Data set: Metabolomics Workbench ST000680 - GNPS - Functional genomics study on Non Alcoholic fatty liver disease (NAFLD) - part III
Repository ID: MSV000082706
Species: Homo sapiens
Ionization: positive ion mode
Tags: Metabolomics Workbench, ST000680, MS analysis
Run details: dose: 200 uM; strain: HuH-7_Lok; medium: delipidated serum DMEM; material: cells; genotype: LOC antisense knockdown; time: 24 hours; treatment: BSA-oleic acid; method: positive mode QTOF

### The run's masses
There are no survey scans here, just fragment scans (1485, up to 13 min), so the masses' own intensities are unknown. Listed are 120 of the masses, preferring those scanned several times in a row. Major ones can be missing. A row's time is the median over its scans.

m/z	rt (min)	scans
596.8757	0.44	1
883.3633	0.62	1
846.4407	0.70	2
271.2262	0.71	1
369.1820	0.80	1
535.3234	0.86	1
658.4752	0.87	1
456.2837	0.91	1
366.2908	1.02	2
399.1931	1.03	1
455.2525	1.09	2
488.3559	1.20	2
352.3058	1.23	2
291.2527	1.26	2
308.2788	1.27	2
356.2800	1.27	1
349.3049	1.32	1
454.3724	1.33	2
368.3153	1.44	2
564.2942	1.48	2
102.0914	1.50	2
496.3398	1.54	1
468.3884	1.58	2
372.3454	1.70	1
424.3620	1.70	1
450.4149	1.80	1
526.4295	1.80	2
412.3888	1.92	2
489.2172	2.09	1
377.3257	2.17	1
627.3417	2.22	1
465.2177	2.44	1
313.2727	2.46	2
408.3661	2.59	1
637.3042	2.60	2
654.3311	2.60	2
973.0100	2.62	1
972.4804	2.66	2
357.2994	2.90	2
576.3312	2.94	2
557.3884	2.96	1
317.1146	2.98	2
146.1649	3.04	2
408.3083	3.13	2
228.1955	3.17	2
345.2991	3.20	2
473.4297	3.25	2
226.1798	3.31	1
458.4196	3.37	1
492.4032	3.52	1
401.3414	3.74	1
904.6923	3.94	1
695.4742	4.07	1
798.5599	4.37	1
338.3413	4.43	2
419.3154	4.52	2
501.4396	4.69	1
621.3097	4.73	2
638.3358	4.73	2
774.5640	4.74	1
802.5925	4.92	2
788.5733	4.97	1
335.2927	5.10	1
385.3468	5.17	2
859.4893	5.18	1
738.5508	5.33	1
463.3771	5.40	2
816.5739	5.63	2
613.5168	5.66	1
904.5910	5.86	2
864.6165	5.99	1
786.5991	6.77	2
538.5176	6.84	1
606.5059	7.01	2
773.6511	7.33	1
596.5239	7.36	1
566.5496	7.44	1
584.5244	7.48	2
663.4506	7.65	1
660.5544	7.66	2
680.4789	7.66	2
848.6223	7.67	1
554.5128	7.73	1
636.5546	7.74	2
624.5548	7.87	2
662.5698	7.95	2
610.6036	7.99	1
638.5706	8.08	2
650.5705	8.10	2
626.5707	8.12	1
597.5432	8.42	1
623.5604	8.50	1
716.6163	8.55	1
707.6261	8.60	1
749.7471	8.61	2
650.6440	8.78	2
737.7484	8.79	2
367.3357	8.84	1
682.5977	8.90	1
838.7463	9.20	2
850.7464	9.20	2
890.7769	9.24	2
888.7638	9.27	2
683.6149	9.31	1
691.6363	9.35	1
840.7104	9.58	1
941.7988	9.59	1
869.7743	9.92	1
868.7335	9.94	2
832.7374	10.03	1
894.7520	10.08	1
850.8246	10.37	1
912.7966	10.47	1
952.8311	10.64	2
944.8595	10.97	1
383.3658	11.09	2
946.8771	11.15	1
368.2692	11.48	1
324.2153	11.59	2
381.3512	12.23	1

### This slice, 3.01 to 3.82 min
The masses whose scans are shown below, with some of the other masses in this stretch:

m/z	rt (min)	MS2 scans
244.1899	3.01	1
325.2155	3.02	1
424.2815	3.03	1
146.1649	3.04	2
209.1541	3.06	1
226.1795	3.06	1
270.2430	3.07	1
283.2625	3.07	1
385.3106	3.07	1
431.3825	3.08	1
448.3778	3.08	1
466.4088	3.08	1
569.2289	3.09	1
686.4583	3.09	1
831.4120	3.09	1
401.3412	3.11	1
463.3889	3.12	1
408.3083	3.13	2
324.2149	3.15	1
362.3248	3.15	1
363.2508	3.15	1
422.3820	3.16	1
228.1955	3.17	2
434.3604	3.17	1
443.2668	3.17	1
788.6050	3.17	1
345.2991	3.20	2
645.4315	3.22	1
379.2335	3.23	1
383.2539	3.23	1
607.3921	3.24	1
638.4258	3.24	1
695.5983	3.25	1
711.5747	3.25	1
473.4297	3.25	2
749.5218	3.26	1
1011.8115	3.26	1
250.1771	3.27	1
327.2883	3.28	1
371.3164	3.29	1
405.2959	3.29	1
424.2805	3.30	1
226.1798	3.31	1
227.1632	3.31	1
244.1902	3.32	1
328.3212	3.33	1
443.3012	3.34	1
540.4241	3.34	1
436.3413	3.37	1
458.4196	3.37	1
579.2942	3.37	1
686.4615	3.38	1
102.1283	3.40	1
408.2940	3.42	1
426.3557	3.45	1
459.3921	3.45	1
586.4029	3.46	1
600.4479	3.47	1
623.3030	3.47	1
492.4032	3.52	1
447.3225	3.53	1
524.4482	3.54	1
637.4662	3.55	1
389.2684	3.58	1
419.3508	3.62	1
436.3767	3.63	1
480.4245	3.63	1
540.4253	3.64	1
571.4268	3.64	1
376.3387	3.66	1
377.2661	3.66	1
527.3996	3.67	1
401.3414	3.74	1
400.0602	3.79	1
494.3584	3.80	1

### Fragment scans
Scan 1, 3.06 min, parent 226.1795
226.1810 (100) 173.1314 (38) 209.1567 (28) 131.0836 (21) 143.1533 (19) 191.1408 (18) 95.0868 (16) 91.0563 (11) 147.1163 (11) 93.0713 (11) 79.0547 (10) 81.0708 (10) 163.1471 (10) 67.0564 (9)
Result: Composition C13H24NO2+; not identified further. A better scan would help confirm this.

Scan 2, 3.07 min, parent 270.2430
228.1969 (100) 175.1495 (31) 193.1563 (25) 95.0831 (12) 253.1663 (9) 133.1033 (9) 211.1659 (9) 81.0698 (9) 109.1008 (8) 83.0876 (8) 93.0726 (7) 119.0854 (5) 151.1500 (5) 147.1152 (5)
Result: Mass differences fit C3H6 to 228.1969. Low-mass fragments fit 109.1008 C8H13+, 81.0698 C6H9+.

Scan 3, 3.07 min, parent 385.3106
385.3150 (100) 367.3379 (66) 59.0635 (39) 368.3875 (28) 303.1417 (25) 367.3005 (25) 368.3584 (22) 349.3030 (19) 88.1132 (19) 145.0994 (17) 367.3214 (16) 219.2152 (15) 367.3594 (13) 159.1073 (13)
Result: Mass differences fit H2O to 367.3005.

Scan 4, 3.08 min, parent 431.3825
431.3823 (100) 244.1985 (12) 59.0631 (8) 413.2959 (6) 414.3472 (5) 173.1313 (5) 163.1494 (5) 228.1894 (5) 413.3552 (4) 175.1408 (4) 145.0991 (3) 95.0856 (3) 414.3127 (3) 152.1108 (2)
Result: Low-mass fragments fit 95.0856 C7H11+.

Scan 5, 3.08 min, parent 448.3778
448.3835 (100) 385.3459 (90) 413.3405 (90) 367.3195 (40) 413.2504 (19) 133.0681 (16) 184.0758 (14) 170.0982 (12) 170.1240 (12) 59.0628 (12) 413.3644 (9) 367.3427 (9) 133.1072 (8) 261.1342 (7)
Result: Mass differences fit H2O + NH3 to 413.3405. Formula candidates: C28H50NO3+ 0.69. The first would be C28H49NO3 as [M+H]+. If C28H50NO3+: assigned ions: 413.3405 C28H45O2+, 385.3459 C27H45O+, 367.3195 C23H43O3+.

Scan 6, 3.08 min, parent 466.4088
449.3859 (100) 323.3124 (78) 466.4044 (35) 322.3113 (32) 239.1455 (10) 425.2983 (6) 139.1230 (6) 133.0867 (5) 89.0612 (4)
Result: Composition C25H56NO6+; not identified further. A better scan would help confirm this.

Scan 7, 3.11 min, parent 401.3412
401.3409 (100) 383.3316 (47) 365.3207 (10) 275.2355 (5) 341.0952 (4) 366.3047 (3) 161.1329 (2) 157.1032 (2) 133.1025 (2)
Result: C27H45O2+; most likely C27H44O2 as [M+H]+. No structure assigned. Confidence 0.90. Class: Steroids and steroid derivatives.
Peaks: m/z 161.1329 C12H17+ | m/z 275.2355 C19H31O+ | m/z 365.3207 C27H41+ (2 H2O lost) | m/z 383.3316 C27H43O+ (H2O lost) | m/z 401.3409 C27H45O2+ precursor
Possible structures for C27H44O2 [M+H]+ (probability): alfacalcidol, C=C1C(=CC=C2CCCC3(C)C2CCC3C(C)CCCC(C)C)CC(O)CC1O: 27% | cholesta-5,7-dien-3beta,25-diol, CC(CCCC(C)(C)O)C1CCC2C3=CC=C4CC(O)CCC4(C)C3CCC21C: 8% | Colestolone, CC(C)CCCC(C)C1CC(=O)C2=C3CCC4CC(O)CCC4(C)C3CCC21C: 7% | something else: 58%

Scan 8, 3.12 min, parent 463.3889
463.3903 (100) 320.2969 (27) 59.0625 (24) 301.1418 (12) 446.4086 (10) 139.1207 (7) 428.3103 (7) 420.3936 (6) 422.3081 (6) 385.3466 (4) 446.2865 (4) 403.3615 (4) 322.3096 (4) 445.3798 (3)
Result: Mass differences fit H2O to 445.3798.

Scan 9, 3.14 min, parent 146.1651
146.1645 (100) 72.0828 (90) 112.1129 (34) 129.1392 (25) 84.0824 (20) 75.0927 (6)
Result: Composition C7H20N3+; not identified further. A better scan would help confirm this. Much of the strong signal is not assigned to this ion.

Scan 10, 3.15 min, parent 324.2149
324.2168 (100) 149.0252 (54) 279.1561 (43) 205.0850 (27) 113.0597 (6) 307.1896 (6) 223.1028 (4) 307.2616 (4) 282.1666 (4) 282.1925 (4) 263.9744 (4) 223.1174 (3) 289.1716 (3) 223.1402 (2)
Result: Best ion formula, uncertain: C18H30NO4+. A better scan would help confirm this.

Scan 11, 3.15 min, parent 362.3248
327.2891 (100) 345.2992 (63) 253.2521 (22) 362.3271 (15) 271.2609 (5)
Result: Likely the lipid MG 17:0 (C20H40O4, [M+NH4]+). Confidence 0.83.
Peaks: m/z 253.2521 C17H33O+ | m/z 327.2891 C20H39O3+ (H2O + NH3 lost) | m/z 345.2992 C20H41O4+ (NH3 lost) | m/z 362.3271 C20H44NO4+ precursor

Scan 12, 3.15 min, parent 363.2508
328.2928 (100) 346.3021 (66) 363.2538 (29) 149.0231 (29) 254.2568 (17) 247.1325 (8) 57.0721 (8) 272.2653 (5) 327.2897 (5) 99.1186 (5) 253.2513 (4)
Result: Best ion formula, uncertain: C22H35O4+. Much of the strong signal is not assigned to this ion.

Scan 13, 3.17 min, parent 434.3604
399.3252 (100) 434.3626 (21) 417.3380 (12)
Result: C27H48NO3+; most likely C27H44O3 as [M+NH4]+. No structure assigned. Confidence 0.88. Class: Steroids and steroid derivatives.
Peaks: m/z 399.3252 C27H43O2+ (H2O + NH3 lost) | m/z 417.3380 C27H45O3+ (NH3 lost) | m/z 434.3626 C27H48NO3+ precursor

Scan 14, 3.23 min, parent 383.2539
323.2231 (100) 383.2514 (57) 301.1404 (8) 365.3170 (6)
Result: Appears at about the same time as scan 11, and together they fit one molecule, C20H40O4, as [M+NH4]+ there and [M+K]+ here. Going by this scan only: Formula candidates: C20H35N2O5+ 0.13.

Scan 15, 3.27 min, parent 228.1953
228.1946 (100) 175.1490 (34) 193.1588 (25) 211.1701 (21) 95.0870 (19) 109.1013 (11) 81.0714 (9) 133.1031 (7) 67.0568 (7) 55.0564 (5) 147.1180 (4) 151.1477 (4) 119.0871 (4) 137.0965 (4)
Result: Composition C13H26NO2+; not identified further. A better scan would help confirm this. Confidence 0.98.
Peaks: m/z 109.1013 C8H13+ | m/z 151.1477 C11H19+ (C2H7NO2 lost) | m/z 175.1490 C13H19+ (2 H2O + NH3 lost) | m/z 193.1588 C13H21O+ (H2O + NH3 lost) | m/z 211.1701 C13H23O2+ (NH3 lost) | m/z 228.1946 C13H26NO2+ precursor

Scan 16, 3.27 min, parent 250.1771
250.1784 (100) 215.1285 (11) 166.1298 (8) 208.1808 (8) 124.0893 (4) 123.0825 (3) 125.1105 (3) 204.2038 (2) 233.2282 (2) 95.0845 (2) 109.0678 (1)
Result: Composition C13H25NNaO2+; not identified further. Another ion of the same compound would help confirm this.

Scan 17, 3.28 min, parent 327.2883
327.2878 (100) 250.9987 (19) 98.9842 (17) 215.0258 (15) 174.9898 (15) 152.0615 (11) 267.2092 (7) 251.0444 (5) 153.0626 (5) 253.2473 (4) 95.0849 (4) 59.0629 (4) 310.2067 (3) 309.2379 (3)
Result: Best ion formula, uncertain: C20H39O3+. Another ion of the same compound would help confirm this.

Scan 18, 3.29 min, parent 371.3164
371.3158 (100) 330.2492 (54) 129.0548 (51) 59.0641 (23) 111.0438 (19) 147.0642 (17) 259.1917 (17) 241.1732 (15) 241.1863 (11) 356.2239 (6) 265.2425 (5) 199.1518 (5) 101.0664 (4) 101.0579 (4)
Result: Best ion formula, uncertain: C22H43O4+. A better scan would help confirm this.

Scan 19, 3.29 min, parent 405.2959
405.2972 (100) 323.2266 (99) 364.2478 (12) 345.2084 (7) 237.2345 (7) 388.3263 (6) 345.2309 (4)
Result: Best ion formula, uncertain: C23H42NaO4+. Another ion of the same compound would help confirm this.

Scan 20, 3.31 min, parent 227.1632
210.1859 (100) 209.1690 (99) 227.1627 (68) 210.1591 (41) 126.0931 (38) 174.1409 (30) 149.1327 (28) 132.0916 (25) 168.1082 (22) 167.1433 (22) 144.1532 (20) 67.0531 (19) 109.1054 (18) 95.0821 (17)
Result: Best ion formula, uncertain: C13H23O3+. Another ion of the same compound would help confirm this.

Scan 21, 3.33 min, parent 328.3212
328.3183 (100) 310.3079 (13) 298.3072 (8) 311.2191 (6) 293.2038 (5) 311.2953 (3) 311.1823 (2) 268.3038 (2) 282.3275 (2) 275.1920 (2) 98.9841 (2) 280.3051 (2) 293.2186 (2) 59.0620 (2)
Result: Mass differences fit NH3 to 311.2953.

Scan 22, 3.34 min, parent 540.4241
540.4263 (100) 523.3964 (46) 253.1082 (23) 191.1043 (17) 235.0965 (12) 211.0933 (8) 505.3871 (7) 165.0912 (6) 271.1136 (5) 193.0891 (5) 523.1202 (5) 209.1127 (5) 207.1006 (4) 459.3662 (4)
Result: Best ion formula, uncertain: C31H58NO6+. Confidence 0.69.
Peaks: m/z 165.0912 C10H13O2+ | m/z 193.0891 C14H11N+• | m/z 207.1006 C12H15O3+ | m/z 235.0965 C13H15O4+ | m/z 253.1082 C13H17O5+ | m/z 459.3662 C26H51O6+ (C5H7N lost) | m/z 505.3871 C31H53O5+ (H2O + NH3 lost) | m/z 523.3964 C31H55O6+ (NH3 lost) | m/z 540.4263 C31H58NO6+ precursor

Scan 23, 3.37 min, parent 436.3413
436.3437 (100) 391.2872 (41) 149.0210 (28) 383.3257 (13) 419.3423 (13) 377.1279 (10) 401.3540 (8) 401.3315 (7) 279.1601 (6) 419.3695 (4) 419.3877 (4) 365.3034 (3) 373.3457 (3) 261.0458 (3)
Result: Composition C26H46NO4+; not identified further. A better scan would help confirm this.

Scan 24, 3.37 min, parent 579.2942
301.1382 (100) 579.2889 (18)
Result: Best ion formula, uncertain: C32H44NaO8+. A better scan would help confirm this.

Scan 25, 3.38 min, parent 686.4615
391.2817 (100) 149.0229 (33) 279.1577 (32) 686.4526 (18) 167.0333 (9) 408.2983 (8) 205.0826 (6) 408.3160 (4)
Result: Best ion formula, uncertain: C40H64NO8+. Another ion of the same compound would help confirm this.

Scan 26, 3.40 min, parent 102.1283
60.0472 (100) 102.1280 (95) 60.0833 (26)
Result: Best ion formula, uncertain: C6H16N+.

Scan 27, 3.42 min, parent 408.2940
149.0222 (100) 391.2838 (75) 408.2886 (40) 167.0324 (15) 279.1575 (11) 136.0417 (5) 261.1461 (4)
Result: Best ion formula, uncertain: C24H42NO2S+. A better scan would help confirm this. Much of the strong signal is not assigned to this ion.

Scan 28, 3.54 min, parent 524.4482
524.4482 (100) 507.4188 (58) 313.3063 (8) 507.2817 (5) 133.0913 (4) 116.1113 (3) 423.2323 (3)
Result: Best ion formula, uncertain: C28H62NO7+. A better scan would help confirm this.

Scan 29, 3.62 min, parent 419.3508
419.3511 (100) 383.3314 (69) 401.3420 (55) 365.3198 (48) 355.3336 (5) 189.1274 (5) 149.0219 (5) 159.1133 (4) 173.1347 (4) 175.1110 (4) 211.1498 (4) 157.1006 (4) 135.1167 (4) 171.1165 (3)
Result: Composition C27H47O3+; not identified further. Confidence 1.00.
Peaks: m/z 135.1167 C10H15+ | m/z 157.1006 C12H13+ | m/z 171.1165 C13H15+ | m/z 175.1110 C12H15O+ | m/z 189.1274 C13H17O+ | m/z 355.3336 C26H43+ (CH2O2 + H2O lost) | m/z 365.3198 C27H41+ (3 H2O lost) | m/z 383.3314 C27H43O+ (2 H2O lost) | m/z 401.3420 C27H45O2+ (H2O lost) | m/z 419.3511 C27H47O3+ precursor

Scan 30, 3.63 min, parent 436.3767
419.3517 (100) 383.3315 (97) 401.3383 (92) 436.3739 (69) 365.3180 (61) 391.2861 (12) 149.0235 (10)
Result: [M+NH4]+ of cholestan-6-oxo-3,5-diol (LMST01010126) (C27H46O3); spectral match. CC(C)CCCC(C)C1CCC2C3CC(=O)C4(O)CC(O)CCC4(C)C3CCC12C A positional isomer or stereoisomer could give the same spectrum. Belongs to Steroids and steroid derivatives.
Peaks: m/z 365.3180 C27H41+ | m/z 383.3315 C27H43O+ (2 H2O + NH3 lost) | m/z 419.3517 C27H47O3+ (NH3 lost) | m/z 436.3739 C27H50NO3+ precursor

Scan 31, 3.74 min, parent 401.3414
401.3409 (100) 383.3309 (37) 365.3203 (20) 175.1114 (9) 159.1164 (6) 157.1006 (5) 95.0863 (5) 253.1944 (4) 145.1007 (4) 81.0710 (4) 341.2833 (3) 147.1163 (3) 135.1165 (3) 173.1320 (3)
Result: C27H45O2+; most likely C27H44O2 as [M+H]+. No structure assigned. Confidence 0.91. Class: Steroids and steroid derivatives.
Peaks: m/z 95.0863 C7H11+ | m/z 135.1165 C10H15+ | m/z 145.1007 C11H13+ | m/z 147.1163 C11H15+ | m/z 157.1006 C12H13+ | m/z 159.1164 C12H15+ | m/z 173.1320 C13H17+ | m/z 175.1114 C12H15O+ | m/z 341.2833 C24H37O+ (C3H8O lost) | m/z 365.3203 C27H41+ (2 H2O lost) | m/z 383.3309 C27H43O+ (H2O lost) | m/z 401.3409 C27H45O2+ precursor
Possible structures for C27H44O2 [M+H]+ (probability): 7-Oxocholesterol, CC(C)CCCC(C)C1CCC2C3C(=O)C=C4CC(O)CCC4(C)C3CCC12C: 24% | 7-Dehydrocholesterol 5,6-oxide, CC(C)CCCC(C)C1CCC2C3=CC4OC45CC(O)CCC5(C)C3CCC21C: 15% | CC1=C(C=CC2=CCCC3(C)C2CCC3C(C)CCCC(C)C)CC(O)CC1O: 14% | CC(C)CCCC(C)C1CCC2C3C(=O)C4OC45CCCCC5(C)C3CCC12C: 9% | something else: 38%

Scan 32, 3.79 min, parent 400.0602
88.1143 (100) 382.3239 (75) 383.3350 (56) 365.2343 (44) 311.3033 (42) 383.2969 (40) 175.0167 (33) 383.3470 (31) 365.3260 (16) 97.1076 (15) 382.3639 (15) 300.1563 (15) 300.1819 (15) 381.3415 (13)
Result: Unassigned.

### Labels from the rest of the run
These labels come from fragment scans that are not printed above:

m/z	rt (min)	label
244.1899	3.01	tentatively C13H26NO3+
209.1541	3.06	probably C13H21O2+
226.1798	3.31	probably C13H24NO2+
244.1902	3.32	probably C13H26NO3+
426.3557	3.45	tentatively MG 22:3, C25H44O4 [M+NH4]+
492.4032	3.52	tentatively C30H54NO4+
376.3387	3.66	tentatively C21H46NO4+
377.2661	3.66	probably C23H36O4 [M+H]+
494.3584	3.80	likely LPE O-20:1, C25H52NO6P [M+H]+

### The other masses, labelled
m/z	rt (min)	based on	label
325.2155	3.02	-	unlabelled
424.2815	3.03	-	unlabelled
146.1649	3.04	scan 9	probably C7H20N3+ (the spectrum may be mixed)
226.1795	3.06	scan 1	probably C13H24NO2+
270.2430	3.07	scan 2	unlabelled
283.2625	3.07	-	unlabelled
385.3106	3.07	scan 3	unlabelled
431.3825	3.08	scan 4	unlabelled
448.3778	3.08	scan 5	unlabelled
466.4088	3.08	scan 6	probably C25H56NO6+
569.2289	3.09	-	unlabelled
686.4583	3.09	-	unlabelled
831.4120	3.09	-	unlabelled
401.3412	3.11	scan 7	probably C27H44O2 [M+H]+
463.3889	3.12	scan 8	unlabelled
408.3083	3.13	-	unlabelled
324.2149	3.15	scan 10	tentatively C18H30NO4+
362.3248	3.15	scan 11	likely MG 17:0, C20H40O4 [M+NH4]+
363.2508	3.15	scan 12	tentatively C22H35O4+ (the spectrum may be mixed)
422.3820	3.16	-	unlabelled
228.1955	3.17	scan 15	probably C13H26NO2+
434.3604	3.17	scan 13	probably C27H44O3 [M+NH4]+
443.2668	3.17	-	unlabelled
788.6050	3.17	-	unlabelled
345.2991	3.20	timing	probably [M+H]+ of the molecule that gives 362.3248 (likely MG 17:0)
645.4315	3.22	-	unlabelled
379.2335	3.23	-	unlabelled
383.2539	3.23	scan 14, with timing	probably [M+K]+ of the molecule that gives 362.3248 (likely MG 17:0)
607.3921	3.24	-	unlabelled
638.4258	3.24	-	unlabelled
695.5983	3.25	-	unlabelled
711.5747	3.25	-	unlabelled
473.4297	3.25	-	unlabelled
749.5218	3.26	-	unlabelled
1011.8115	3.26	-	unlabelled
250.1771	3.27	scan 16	probably C13H25NNaO2+
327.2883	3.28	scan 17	tentatively C20H39O3+
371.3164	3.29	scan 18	tentatively C22H43O4+
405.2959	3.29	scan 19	tentatively C23H42NaO4+
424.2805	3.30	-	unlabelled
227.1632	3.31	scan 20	tentatively C13H23O3+
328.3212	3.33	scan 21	unlabelled
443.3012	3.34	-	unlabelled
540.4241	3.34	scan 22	tentatively C31H58NO6+
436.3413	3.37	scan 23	probably C26H46NO4+
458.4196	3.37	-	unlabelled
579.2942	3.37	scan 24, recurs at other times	tentatively C32H44NaO8+ (perhaps background, or a peak's tail)
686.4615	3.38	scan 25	tentatively C40H64NO8+
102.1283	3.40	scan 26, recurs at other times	tentatively C6H16N+ (perhaps background, or a peak's tail)
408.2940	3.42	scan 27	tentatively C24H42NO2S+ (the spectrum may be mixed)
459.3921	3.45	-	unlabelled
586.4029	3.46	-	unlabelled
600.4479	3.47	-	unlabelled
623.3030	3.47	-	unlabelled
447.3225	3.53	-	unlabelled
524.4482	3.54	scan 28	tentatively C28H62NO7+
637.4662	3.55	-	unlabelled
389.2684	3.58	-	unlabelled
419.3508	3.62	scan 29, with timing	probably [M+H]+ of the molecule that gives 436.3767 (putatively cholestan-6-oxo-3,5-diol (LMST01010126))
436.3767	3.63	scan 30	putatively cholestan-6-oxo-3,5-diol (LMST01010126), C27H46O3 [M+NH4]+
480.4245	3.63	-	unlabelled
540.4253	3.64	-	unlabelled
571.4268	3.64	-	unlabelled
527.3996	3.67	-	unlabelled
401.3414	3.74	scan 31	probably C27H44O2 [M+H]+
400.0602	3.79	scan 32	unlabelled

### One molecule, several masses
- At 3.15 min, 3 masses probably come from one molecule, likely MG 17:0 (C20H40O4): 362.3248 [M+NH4]+, 345.2991 [M+H]+ and 383.2539 [M+K]+.
- At 3.63 min, 2 masses probably come from one molecule, putatively cholestan-6-oxo-3,5-diol (LMST01010126) (C27H46O3): 436.3767 [M+NH4]+ and 419.3508 [M+H]+.